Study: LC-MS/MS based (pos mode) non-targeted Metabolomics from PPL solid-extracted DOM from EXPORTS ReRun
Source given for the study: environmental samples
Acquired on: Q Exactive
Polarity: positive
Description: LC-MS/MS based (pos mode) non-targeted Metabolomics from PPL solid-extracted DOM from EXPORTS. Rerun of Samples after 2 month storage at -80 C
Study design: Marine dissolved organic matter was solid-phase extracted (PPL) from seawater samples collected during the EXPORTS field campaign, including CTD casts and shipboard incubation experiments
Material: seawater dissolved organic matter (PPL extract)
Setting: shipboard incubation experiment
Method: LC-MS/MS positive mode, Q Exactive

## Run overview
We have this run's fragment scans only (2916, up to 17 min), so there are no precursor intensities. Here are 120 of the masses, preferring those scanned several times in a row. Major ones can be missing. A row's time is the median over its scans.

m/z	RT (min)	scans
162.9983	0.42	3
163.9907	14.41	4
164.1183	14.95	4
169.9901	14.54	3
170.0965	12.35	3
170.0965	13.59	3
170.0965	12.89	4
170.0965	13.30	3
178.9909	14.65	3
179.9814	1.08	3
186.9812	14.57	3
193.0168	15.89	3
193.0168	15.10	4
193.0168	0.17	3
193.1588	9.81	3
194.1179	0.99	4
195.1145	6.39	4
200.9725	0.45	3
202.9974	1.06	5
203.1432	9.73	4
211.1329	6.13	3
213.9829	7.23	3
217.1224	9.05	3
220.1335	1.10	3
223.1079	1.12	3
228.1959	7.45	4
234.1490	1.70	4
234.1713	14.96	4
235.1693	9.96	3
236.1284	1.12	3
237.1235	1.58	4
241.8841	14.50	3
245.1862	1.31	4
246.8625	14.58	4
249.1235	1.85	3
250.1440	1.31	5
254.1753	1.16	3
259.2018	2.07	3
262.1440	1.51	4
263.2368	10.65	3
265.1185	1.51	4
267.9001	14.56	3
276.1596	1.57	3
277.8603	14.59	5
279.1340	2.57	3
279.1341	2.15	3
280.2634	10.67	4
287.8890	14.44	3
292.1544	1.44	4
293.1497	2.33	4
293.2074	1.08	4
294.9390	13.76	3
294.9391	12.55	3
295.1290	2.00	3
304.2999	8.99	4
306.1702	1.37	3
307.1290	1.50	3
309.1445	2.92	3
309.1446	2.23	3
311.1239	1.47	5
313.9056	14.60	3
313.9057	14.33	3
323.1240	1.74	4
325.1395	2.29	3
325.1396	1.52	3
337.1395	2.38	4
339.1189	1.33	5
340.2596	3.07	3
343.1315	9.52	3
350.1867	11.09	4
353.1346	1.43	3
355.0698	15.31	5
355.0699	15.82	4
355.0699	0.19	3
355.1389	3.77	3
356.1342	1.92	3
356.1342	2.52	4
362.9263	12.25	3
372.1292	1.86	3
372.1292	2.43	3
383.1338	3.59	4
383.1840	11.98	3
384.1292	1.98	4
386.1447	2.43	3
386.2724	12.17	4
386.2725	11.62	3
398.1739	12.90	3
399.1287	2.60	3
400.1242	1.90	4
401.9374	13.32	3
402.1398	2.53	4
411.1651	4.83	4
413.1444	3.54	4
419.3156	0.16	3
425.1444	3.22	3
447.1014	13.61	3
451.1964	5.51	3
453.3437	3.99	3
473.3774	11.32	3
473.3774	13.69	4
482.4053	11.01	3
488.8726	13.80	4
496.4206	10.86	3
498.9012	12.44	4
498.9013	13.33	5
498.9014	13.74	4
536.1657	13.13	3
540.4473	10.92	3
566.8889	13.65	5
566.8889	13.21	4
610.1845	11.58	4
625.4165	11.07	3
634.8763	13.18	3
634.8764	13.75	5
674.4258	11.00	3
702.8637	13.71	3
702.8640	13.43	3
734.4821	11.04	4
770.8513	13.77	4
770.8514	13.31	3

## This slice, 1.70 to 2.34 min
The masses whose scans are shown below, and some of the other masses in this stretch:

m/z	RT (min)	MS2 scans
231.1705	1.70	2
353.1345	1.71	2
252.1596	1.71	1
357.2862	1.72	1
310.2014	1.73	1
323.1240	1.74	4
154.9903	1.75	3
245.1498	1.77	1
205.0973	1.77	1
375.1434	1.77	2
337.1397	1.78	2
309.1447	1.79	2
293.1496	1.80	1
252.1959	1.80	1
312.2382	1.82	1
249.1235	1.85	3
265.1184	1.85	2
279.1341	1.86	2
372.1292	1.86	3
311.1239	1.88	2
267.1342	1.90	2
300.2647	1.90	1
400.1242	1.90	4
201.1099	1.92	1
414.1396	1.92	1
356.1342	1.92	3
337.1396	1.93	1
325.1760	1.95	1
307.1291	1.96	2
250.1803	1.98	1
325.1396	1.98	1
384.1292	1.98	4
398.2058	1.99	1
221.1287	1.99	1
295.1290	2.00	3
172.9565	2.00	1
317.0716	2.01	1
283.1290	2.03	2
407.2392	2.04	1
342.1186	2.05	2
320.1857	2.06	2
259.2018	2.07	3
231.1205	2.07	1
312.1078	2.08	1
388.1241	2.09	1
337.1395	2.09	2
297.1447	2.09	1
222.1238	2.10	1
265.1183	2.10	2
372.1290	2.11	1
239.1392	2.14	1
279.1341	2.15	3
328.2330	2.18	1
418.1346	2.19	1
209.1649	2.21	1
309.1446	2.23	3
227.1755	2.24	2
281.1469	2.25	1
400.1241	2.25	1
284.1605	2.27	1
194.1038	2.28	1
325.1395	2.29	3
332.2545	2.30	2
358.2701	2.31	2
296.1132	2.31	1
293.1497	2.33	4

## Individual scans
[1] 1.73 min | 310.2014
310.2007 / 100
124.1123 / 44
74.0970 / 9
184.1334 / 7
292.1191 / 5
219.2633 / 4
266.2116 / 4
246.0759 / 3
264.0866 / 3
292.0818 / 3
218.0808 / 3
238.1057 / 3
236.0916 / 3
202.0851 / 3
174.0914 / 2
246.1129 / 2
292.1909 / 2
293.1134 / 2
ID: Composition C17H28NO4+; not identified further. Confidence 0.98.
Annotated peaks:
  310.2007 precursor
  292.1909 C17H26NO3+ (H2O lost)
  266.2116 C16H28NO2+ (CO2 lost)
  184.1334 C10H18NO2+
  124.1123 C8H14N+
  74.0970 C4H12N+

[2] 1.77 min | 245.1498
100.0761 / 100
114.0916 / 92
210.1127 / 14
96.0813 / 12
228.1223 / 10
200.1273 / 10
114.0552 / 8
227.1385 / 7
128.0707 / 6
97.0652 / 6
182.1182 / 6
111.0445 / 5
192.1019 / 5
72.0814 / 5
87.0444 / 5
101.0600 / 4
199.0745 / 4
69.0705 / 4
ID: Likely formula C11H20N2O4 ([M+H]+, ion C11H21N2O4+). Confidence 0.85.
Annotated peaks:
  210.1127 C11H16NO3+ (H2O + NH3 lost)
  192.1019 C11H14NO2+ (2 H2O + NH3 lost)
  182.1182 C10H16NO2+ (CH5NO2 lost)
  128.0707 C6H10NO2+
  114.0916 C6H12NO+
  114.0552 C5H8NO2+
  111.0445 C6H7O2+
  100.0761 C5H10NO+
  97.0652 C6H9O+
  96.0813 C6H10N+
  87.0444 C4H7O2+
  72.0814 C4H10N+

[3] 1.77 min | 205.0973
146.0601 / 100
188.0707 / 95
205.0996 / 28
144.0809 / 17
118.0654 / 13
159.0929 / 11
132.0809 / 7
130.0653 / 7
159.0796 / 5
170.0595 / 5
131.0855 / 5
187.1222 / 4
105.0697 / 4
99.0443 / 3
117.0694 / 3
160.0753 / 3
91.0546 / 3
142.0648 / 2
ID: Tryptophan, C11H12N2O2, [M+H]+, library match (level 2). SMILES NC(Cc1c[nH]c2ccccc12)C(=O)O The isomer O=C(O)CNCc1c[nH]c2ccccc12 fits about as well. Class: Indoles and derivatives.
Annotated peaks:
  205.0996 precursor
  188.0707 C11H10NO2+ (NH3 lost)
  160.0753 C10H10NO+ (CH3NO lost)
  159.0929 C10H11N2+ (CH2O2 lost)
  146.0601 C9H8NO+ (C2H5NO lost)
  144.0809 C10H10N+ (CH3NO2 lost)
  142.0648 C10H8N+ (CH5NO2 lost)
  132.0809 C9H10N+ (C2H3NO2 lost)
  130.0653 C9H8N+ (C2H5NO2 lost)
  118.0654 C8H8N+ (C3H5NO2 lost)
  117.0694 C9H9+ (C2H4N2O2 lost)
  91.0546 C7H7+

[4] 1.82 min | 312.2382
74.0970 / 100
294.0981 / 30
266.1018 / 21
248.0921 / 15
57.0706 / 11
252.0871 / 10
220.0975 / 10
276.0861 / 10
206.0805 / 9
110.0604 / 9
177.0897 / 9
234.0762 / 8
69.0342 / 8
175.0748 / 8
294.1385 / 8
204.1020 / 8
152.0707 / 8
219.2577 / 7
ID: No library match. No formula scored well. Fragments with one fitting formula: 110.0604 C6H8NO+, 74.0970 C4H12N+.

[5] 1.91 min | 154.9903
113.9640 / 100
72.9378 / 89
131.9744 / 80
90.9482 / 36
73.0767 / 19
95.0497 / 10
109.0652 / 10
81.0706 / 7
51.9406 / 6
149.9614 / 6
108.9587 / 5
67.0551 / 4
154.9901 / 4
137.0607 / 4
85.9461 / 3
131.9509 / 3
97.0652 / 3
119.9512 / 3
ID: Likely inorganic or metal-containing ion. Confidence 0.80.

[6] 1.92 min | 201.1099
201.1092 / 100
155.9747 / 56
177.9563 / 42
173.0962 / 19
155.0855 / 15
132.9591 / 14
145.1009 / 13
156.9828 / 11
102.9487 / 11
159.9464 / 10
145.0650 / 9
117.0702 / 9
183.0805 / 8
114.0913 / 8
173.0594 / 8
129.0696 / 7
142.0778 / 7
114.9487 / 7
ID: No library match. No formula scored well.

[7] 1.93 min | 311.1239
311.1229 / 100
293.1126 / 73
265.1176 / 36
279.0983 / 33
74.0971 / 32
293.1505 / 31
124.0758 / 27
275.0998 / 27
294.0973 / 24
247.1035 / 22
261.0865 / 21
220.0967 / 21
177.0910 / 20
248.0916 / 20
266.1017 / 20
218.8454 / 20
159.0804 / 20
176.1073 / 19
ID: Composition C14H19N2O6+; not identified further. Confidence 0.98.
Annotated peaks:
  311.1229 precursor
  294.0973 C14H16NO6+ (NH3 lost)
  279.0983 C13H15N2O5+ (CH4O lost)
  248.0916 C13H14NO4+ (CH5NO2 lost)
  220.0967 C12H14NO3+ (C2H5NO3 lost)
  177.0910 C11H13O2+
  176.1073 C11H14NO+
  159.0804 C11H11O+
  124.0758 C7H10NO+
  74.0971 C4H12N+

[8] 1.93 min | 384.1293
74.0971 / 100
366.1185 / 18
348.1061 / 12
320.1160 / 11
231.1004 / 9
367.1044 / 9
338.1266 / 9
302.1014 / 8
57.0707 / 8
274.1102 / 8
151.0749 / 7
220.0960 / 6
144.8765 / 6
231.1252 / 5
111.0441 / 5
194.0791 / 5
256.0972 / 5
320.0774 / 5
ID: Likely formula C17H21NO9 ([M+H]+, ion C17H22NO9+). A better scan would help confirm this. Confidence 0.77.
Candidates for C17H21NO9 [M+H]+, with the chance of each:
  0.12 CC(=O)OC1C(=O)NC2OC(=O)C34CC(=O)OC3C(O)C(O)(C(C)(C)C)C214
  0.88 other
Annotated peaks:
  367.1044 C17H19O9+ (NH3 lost)
  366.1185 C17H20NO8+ (H2O lost)
  320.0774 C15H14NO7+
  256.0972 C15H14NO3+
  151.0749 C9H11O2+
  111.0441 C6H7O2+
  74.0971 C4H12N+
  57.0707 C4H9+

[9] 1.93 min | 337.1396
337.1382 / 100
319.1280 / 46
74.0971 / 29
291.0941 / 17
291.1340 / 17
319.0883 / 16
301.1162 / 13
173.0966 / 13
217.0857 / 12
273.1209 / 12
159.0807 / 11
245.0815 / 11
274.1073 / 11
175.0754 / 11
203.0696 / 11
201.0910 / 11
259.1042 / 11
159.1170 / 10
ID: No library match. No formula scored well. Precursor loses CH2O2 to 291.1340. Fragments with one fitting formula: 159.1170 C12H15+, 159.0807 C11H11O+, 74.0971 C4H12N+.

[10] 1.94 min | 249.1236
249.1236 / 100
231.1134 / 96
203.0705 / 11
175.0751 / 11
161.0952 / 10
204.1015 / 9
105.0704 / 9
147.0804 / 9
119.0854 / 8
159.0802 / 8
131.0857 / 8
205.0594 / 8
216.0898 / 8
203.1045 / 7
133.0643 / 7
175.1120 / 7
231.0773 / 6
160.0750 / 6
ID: Composition C13H17N2O3+; not identified further. Possibly formed in the source. Confidence 0.99.
Annotated peaks:
  249.1236 precursor
  231.1134 C13H15N2O2+ (H2O lost)
  204.1015 C12H14NO2+ (CH3NO lost)
  203.0705 C12H11O3+ (CH6N2 lost)
  175.1120 C12H15O+ (CH2N2O2 lost)
  175.0751 C11H11O2+ (C2H6N2O lost)
  159.0802 C11H11O+ (C2H6N2O2 lost)
  147.0804 C10H11O+
  133.0643 C9H9O+
  131.0857 C10H11+
  119.0854 C9H11+
  105.0704 C8H9+

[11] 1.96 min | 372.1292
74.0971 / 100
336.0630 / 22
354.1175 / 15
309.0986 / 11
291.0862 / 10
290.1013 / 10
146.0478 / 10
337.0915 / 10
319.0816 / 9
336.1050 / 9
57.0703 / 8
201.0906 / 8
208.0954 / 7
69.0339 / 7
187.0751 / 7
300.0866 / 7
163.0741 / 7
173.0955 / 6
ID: Tentative composition C16H22NO9+. Confidence 0.51.
Annotated peaks:
  319.0816 C16H15O7+ (2 H2O + NH3 lost)
  309.0986 C15H17O7+ (CH5NO2 lost)
  290.1013 C12H18O8+•
  201.0906 C13H13O2+
  187.0751 C12H11O2+
  74.0971 C4H12N+
  69.0339 C4H5O+
  57.0703 C4H9+

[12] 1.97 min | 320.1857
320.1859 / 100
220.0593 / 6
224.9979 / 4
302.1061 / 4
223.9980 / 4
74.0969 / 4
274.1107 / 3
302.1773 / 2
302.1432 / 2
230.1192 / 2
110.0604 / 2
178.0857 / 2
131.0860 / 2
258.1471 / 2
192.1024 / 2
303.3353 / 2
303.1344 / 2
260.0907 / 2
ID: Tentative composition C18H26NO4+.

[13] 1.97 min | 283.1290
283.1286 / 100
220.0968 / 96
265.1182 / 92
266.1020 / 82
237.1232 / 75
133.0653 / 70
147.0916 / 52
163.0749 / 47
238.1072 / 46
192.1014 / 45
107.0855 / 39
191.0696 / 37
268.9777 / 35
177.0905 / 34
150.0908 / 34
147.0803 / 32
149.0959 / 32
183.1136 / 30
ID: Composition C13H19N2O5+; not identified further. Confidence 0.99.
Annotated peaks:
  283.1286 precursor
  265.1182 C13H17N2O4+ (H2O lost)
  238.1072 C12H16NO4+ (CH3NO lost)
  237.1232 C12H17N2O3+ (CH2O2 lost)
  220.0968 C12H14NO3+ (CH5NO2 lost)
  183.1136 C9H15N2O2+
  150.0908 C9H12NO+
  149.0959 C10H13O+
  147.0916 C9H11N2+
  147.0803 C10H11O+
  133.0653 C9H9O+
  107.0855 C8H11+

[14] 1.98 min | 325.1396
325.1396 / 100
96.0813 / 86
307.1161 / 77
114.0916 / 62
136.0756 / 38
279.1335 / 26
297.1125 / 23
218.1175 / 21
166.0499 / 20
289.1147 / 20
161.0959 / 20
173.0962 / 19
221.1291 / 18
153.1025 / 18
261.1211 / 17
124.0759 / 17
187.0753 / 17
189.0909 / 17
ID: Composition C15H21N2O6+; not identified further. A better scan would help confirm this. Confidence 0.95.
Annotated peaks:
  325.1396 precursor
  221.1291 C12H17N2O2+
  218.1175 C13H16NO2+
  189.0909 C12H13O2+
  187.0753 C12H11O2+
  173.0962 C12H13O+
  166.0499 C8H8NO3+
  161.0959 C11H13O+
  153.1025 C8H13N2O+
  136.0756 C8H10NO+
  124.0759 C7H10NO+
  114.0916 C6H12NO+
  96.0813 C6H10N+

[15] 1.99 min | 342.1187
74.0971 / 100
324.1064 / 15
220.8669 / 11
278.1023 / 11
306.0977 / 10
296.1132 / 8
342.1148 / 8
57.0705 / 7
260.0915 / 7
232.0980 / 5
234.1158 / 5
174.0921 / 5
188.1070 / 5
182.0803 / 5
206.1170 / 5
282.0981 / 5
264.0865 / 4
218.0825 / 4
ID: Likely formula C15H19NO8 ([M+H]+, ion C15H20NO8+). Confidence 0.87.
Annotated peaks:
  306.0977 C15H16NO6+ (2 H2O lost)
  296.1132 C14H18NO6+ (CH2O2 lost)
  282.0981 C13H16NO6+ (C2H4O2 lost)
  278.1023 C14H16NO5+ (CH2O2 + H2O lost)
  264.0865 C13H14NO5+ (C2H6O3 lost)
  232.0980 C13H14NO3+
  218.0825 C12H12NO3+
  188.1070 C12H14NO+
  174.0921 C11H12NO+
  74.0971 C4H12N+
  57.0705 C4H9+

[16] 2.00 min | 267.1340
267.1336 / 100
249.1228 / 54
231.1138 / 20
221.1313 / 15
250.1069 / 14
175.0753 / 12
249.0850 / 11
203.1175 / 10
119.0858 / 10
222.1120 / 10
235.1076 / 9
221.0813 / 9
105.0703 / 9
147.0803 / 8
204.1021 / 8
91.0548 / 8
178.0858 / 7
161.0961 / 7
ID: Likely formula C13H18N2O4 ([M+H]+, ion C13H19N2O4+). Confidence 0.77.
Annotated peaks:
  267.1336 precursor
  235.1076 C12H15N2O3+ (CH4O lost)
  231.1138 C13H15N2O2+ (2 H2O lost)
  221.0813 C12H13O4+ (CH6N2 lost)
  204.1021 C12H14NO2+ (CH5NO2 lost)
  178.0858 C10H12NO2+ (C3H7NO2 lost)
  175.0753 C11H11O2+ (C2H8N2O2 lost)
  161.0961 C11H13O+
  147.0803 C10H11O+
  119.0858 C9H11+
  105.0703 C8H9+
  91.0548 C7H7+

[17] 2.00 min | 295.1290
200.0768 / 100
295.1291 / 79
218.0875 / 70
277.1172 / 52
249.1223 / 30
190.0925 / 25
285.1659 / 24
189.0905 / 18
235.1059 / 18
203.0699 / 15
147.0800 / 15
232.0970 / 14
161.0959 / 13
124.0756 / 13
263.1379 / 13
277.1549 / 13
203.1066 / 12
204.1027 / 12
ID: Composition C14H19N2O5+; not identified further. A better scan would help confirm this.

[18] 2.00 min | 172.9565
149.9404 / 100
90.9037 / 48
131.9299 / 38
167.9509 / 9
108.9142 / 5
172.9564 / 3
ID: Likely inorganic or metal-containing ion. Confidence 0.80.

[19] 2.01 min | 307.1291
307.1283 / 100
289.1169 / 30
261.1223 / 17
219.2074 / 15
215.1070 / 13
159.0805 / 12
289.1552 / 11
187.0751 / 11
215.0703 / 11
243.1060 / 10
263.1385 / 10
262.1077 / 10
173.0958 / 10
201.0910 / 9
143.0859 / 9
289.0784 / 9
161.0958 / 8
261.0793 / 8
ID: Tentative composition C15H19N2O5+. A better scan would help confirm this. Confidence 0.81.
Annotated peaks:
  307.1283 precursor
  262.1077 C14H16NO4+ (CH3NO lost)
  215.1070 C14H15O2+ (CH4N2O3 lost)
  215.0703 C13H11O3+ (C2H8N2O2 lost)
  201.0910 C13H13O2+
  187.0751 C12H11O2+
  173.0958 C12H13O+
  161.0958 C11H13O+
  159.0805 C11H11O+
  143.0859 C11H11+

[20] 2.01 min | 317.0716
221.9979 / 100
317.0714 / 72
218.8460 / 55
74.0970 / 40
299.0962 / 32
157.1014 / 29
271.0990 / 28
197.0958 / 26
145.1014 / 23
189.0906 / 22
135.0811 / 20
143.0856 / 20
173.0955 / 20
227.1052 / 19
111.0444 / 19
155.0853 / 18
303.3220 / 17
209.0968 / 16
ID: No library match. No formula scored well. Fragments with one fitting formula: 111.0444 C6H7O2+, 74.0970 C4H12N+.

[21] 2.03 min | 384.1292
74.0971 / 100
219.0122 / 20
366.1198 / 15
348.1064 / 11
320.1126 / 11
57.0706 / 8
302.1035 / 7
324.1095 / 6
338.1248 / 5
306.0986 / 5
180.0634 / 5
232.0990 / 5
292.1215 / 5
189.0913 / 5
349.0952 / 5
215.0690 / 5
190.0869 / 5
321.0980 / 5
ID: Tentative composition C17H22NO9+. A better scan would help confirm this. Confidence 0.82.
Annotated peaks:
  366.1198 C17H20NO8+ (H2O lost)
  338.1248 C16H20NO7+ (CH2O2 lost)
  324.1095 C15H18NO7+ (C2H4O2 lost)
  321.0980 C16H17O7+ (CH5NO2 lost)
  306.0986 C15H16NO6+ (C2H6O3 lost)
  302.1035 C16H16NO5+
  190.0869 C11H12NO2+
  189.0913 C12H13O2+
  74.0971 C4H12N+
  57.0706 C4H9+

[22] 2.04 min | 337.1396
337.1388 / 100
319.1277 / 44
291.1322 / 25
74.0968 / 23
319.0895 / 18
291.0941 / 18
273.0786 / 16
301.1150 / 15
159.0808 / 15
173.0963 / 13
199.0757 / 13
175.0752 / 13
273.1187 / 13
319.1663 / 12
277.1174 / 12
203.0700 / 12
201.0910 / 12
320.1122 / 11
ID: Likely formula C16H20N2O6 ([M+H]+, ion C16H21N2O6+). A better scan would help confirm this. Confidence 0.75.
Annotated peaks:
  337.1388 precursor
  203.0700 C12H11O3+
  201.0910 C13H13O2+
  199.0757 C13H11O2+
  175.0752 C11H11O2+
  173.0963 C12H13O+
  159.0808 C11H11O+
  74.0968 C4H12N+

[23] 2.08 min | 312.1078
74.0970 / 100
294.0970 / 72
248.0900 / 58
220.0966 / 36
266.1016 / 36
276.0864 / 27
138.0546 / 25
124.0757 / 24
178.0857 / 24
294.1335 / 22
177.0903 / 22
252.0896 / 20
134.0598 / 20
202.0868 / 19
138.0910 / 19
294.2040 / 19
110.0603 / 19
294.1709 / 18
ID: Composition C14H18NO7+; not identified further. Confidence 0.99.
Annotated peaks:
  220.0966 C12H14NO3+ (C2H4O4 lost)
  202.0868 C12H12NO2+
  138.0910 C8H12NO+
  138.0546 C7H8NO2+
  134.0598 C8H8NO+
  124.0757 C7H10NO+
  110.0603 C6H8NO+
  74.0970 C4H12N+

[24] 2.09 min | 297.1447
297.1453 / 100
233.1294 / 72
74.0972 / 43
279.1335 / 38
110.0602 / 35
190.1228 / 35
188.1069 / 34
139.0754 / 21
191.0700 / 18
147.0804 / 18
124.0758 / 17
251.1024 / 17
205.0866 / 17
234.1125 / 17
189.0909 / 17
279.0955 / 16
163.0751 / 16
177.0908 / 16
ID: Composition C14H21N2O5+; not identified further. Confidence 0.97.
Annotated peaks:
  297.1453 precursor
  234.1125 C13H16NO3+ (CH5NO2 lost)
  233.1294 C13H17N2O2+ (CH2O2 + H2O lost)
  205.0866 C12H13O3+ (C2H8N2O2 lost)
  191.0700 C11H11O3+
  190.1228 C12H16NO+
  189.0909 C12H13O2+
  188.1069 C12H14NO+
  177.0908 C11H13O2+
  163.0751 C10H11O2+
  147.0804 C10H11O+
  139.0754 C8H11O2+
  124.0758 C7H10NO+
  110.0602 C6H8NO+
  74.0972 C4H12N+

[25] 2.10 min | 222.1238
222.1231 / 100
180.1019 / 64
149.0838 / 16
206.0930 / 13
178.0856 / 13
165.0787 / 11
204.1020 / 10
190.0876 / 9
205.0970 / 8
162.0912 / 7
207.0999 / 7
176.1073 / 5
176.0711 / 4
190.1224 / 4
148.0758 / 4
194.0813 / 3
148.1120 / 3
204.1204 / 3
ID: Likely formula C11H15N3O2 ([M+H]+, ion C11H16N3O2+). Confidence 0.94.
Candidates for C11H15N3O2 [M+H]+, with the chance of each:
  0.43 7,8-dimethoxy-4,5-dihydro-1H-1,3-benzodiazepin-2-amine, COc1cc2c(cc1OC)NC(N)=NCC2
  0.12 5-(3,4-dimethoxyphenyl)-4,5-dihydro-1H-imidazol-2-amine, COc1ccc(C2CN=C(N)N2)cc1OC
  0.03 6,7-dimethoxy-N-methyl-3,4-dihydro-1H-quinazolin-2-imine, CN=C1NCc2cc(OC)c(OC)cc2N1
  0.42 other
Annotated peaks:
  222.1231 precursor
  206.0930 C10H12N3O2+ (CH4 lost)
  205.0970 C11H13N2O2+ (NH3 lost)
  180.1019 C10H14NO2+ (CH2N2 lost)
  176.0711 C10H10NO2+ (CH6N2 lost)
  165.0787 C9H11NO2+•
  162.0912 C10H12NO+ (CH4N2O lost)
  149.0838 C9H11NO+•
  148.1120 C10H14N+ (CH2N2O2 lost)
  148.0758 C9H10NO+ (C2H6N2O lost)

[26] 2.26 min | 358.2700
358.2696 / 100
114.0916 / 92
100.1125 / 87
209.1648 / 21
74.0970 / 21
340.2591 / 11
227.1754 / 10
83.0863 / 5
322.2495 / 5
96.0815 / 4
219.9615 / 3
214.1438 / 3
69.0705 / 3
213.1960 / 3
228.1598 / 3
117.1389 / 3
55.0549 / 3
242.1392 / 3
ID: Likely formula C18H35N3O4 ([M+H]+, ion C18H36N3O4+). Confidence 0.94.
Candidates for C18H35N3O4 [M+H]+, with the chance of each:
  0.48 6-[6-(6-aminohexanoylamino)hexanoylamino]hexanoic acid, NCCCCCC(=O)NCCCCCC(=O)NCCCCCC(=O)O
  0.06 NCCCCCCNC(=O)CCCCC(=O)NCCCCCC(=O)O (in silico)
  0.46 other
Annotated peaks:
  358.2696 precursor
  322.2495 C18H32N3O2+ (2 H2O lost)
  227.1754 C12H23N2O2+
  209.1648 C12H21N2O+
  114.0916 C6H12NO+
  100.1125 C6H14N+
  96.0815 C6H10N+
  83.0863 C6H11+
  74.0970 C4H12N+

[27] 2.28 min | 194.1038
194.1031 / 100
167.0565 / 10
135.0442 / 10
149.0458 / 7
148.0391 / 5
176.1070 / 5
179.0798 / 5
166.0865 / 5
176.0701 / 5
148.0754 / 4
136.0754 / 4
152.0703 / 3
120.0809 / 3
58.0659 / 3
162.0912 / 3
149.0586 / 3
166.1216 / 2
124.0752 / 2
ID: Tentative composition C8H12N5O+. This spectrum alone may not be enough to confirm it.

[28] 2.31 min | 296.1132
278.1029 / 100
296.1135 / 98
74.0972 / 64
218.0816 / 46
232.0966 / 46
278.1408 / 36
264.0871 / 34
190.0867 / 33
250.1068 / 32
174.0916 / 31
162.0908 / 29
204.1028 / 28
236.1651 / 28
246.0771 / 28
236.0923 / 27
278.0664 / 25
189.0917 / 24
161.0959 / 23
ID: Composition C14H18NO6+; not identified further. Confidence 1.00.
Annotated peaks:
  296.1135 precursor
  278.1029 C14H16NO5+ (H2O lost)
  264.0871 C13H14NO5+ (CH4O lost)
  246.0771 C13H12NO4+
  236.0923 C12H14NO4+ (C2H4O2 lost)
  232.0966 C13H14NO3+ (CH2O2 + H2O lost)
  218.0816 C12H12NO3+ (C2H6O3 lost)
  204.1028 C12H14NO2+ (C2H4O4 lost)
  190.0867 C11H12NO2+
  189.0917 C12H13O2+
  174.0916 C11H12NO+
  161.0959 C11H13O+
  74.0972 C4H12N+

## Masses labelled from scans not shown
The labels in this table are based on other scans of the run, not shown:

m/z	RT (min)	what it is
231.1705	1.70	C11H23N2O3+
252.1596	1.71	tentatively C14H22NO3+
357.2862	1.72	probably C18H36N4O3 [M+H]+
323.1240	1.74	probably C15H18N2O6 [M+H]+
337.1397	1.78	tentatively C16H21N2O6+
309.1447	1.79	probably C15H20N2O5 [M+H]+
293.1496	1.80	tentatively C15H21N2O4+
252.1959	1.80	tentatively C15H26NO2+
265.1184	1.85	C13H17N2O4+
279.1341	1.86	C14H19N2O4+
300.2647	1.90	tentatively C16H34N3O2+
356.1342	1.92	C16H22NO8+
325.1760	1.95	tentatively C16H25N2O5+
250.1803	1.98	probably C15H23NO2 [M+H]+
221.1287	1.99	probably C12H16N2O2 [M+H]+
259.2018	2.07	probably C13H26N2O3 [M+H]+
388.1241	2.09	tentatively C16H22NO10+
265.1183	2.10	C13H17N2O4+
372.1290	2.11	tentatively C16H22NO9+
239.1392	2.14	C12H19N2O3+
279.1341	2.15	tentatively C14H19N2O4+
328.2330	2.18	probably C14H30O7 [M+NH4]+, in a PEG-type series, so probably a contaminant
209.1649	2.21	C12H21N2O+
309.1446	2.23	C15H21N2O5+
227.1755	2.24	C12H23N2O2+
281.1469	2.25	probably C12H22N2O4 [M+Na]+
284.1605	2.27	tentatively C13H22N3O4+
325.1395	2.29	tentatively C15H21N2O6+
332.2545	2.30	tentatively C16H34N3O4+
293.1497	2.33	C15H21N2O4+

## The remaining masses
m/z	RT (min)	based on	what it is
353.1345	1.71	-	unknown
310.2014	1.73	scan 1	C17H28NO4+
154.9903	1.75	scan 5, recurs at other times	probably an inorganic or metal-containing ion (perhaps background, or a peak's tail)
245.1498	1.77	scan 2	probably C11H20N2O4 [M+H]+
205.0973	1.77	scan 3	putatively Tryptophan or an isomer, C11H12N2O2 [M+H]+
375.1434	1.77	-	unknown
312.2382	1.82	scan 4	unknown
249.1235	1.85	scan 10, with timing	probably [M+H-H2O]+ of the molecule that gives 267.1342 (C13H18N2O4)
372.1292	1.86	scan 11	tentatively C16H22NO9+
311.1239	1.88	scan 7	C14H19N2O6+
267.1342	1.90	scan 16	probably C13H18N2O4 [M+H]+
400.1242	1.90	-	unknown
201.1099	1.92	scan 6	unknown
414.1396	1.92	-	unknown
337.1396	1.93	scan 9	unknown
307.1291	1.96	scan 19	tentatively C15H19N2O5+
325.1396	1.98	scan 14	probably C15H21N2O6+
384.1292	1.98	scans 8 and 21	probably C17H21NO9 [M+H]+
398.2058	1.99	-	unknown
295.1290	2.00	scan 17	probably C14H19N2O5+
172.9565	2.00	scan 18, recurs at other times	probably an inorganic or metal-containing ion (perhaps background, or a peak's tail)
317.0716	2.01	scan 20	unknown
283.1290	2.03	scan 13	C13H19N2O5+
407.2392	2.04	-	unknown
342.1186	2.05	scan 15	probably C15H19NO8 [M+H]+
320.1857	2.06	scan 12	tentatively C18H26NO4+
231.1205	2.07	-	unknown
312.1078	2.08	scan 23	C14H18NO7+
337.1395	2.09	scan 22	probably C16H20N2O6 [M+H]+
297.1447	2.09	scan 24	C14H21N2O5+
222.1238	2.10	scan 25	probably C11H15N3O2 [M+H]+
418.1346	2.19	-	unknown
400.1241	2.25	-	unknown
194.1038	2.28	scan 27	tentatively C8H12N5O+
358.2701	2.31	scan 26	probably C18H35N3O4 [M+H]+
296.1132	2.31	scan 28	C14H18NO6+

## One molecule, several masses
- At 1.90 min, 2 masses probably come from one molecule, C13H18N2O4: 267.1342 [M+H]+ and 249.1235 [M+H-H2O]+.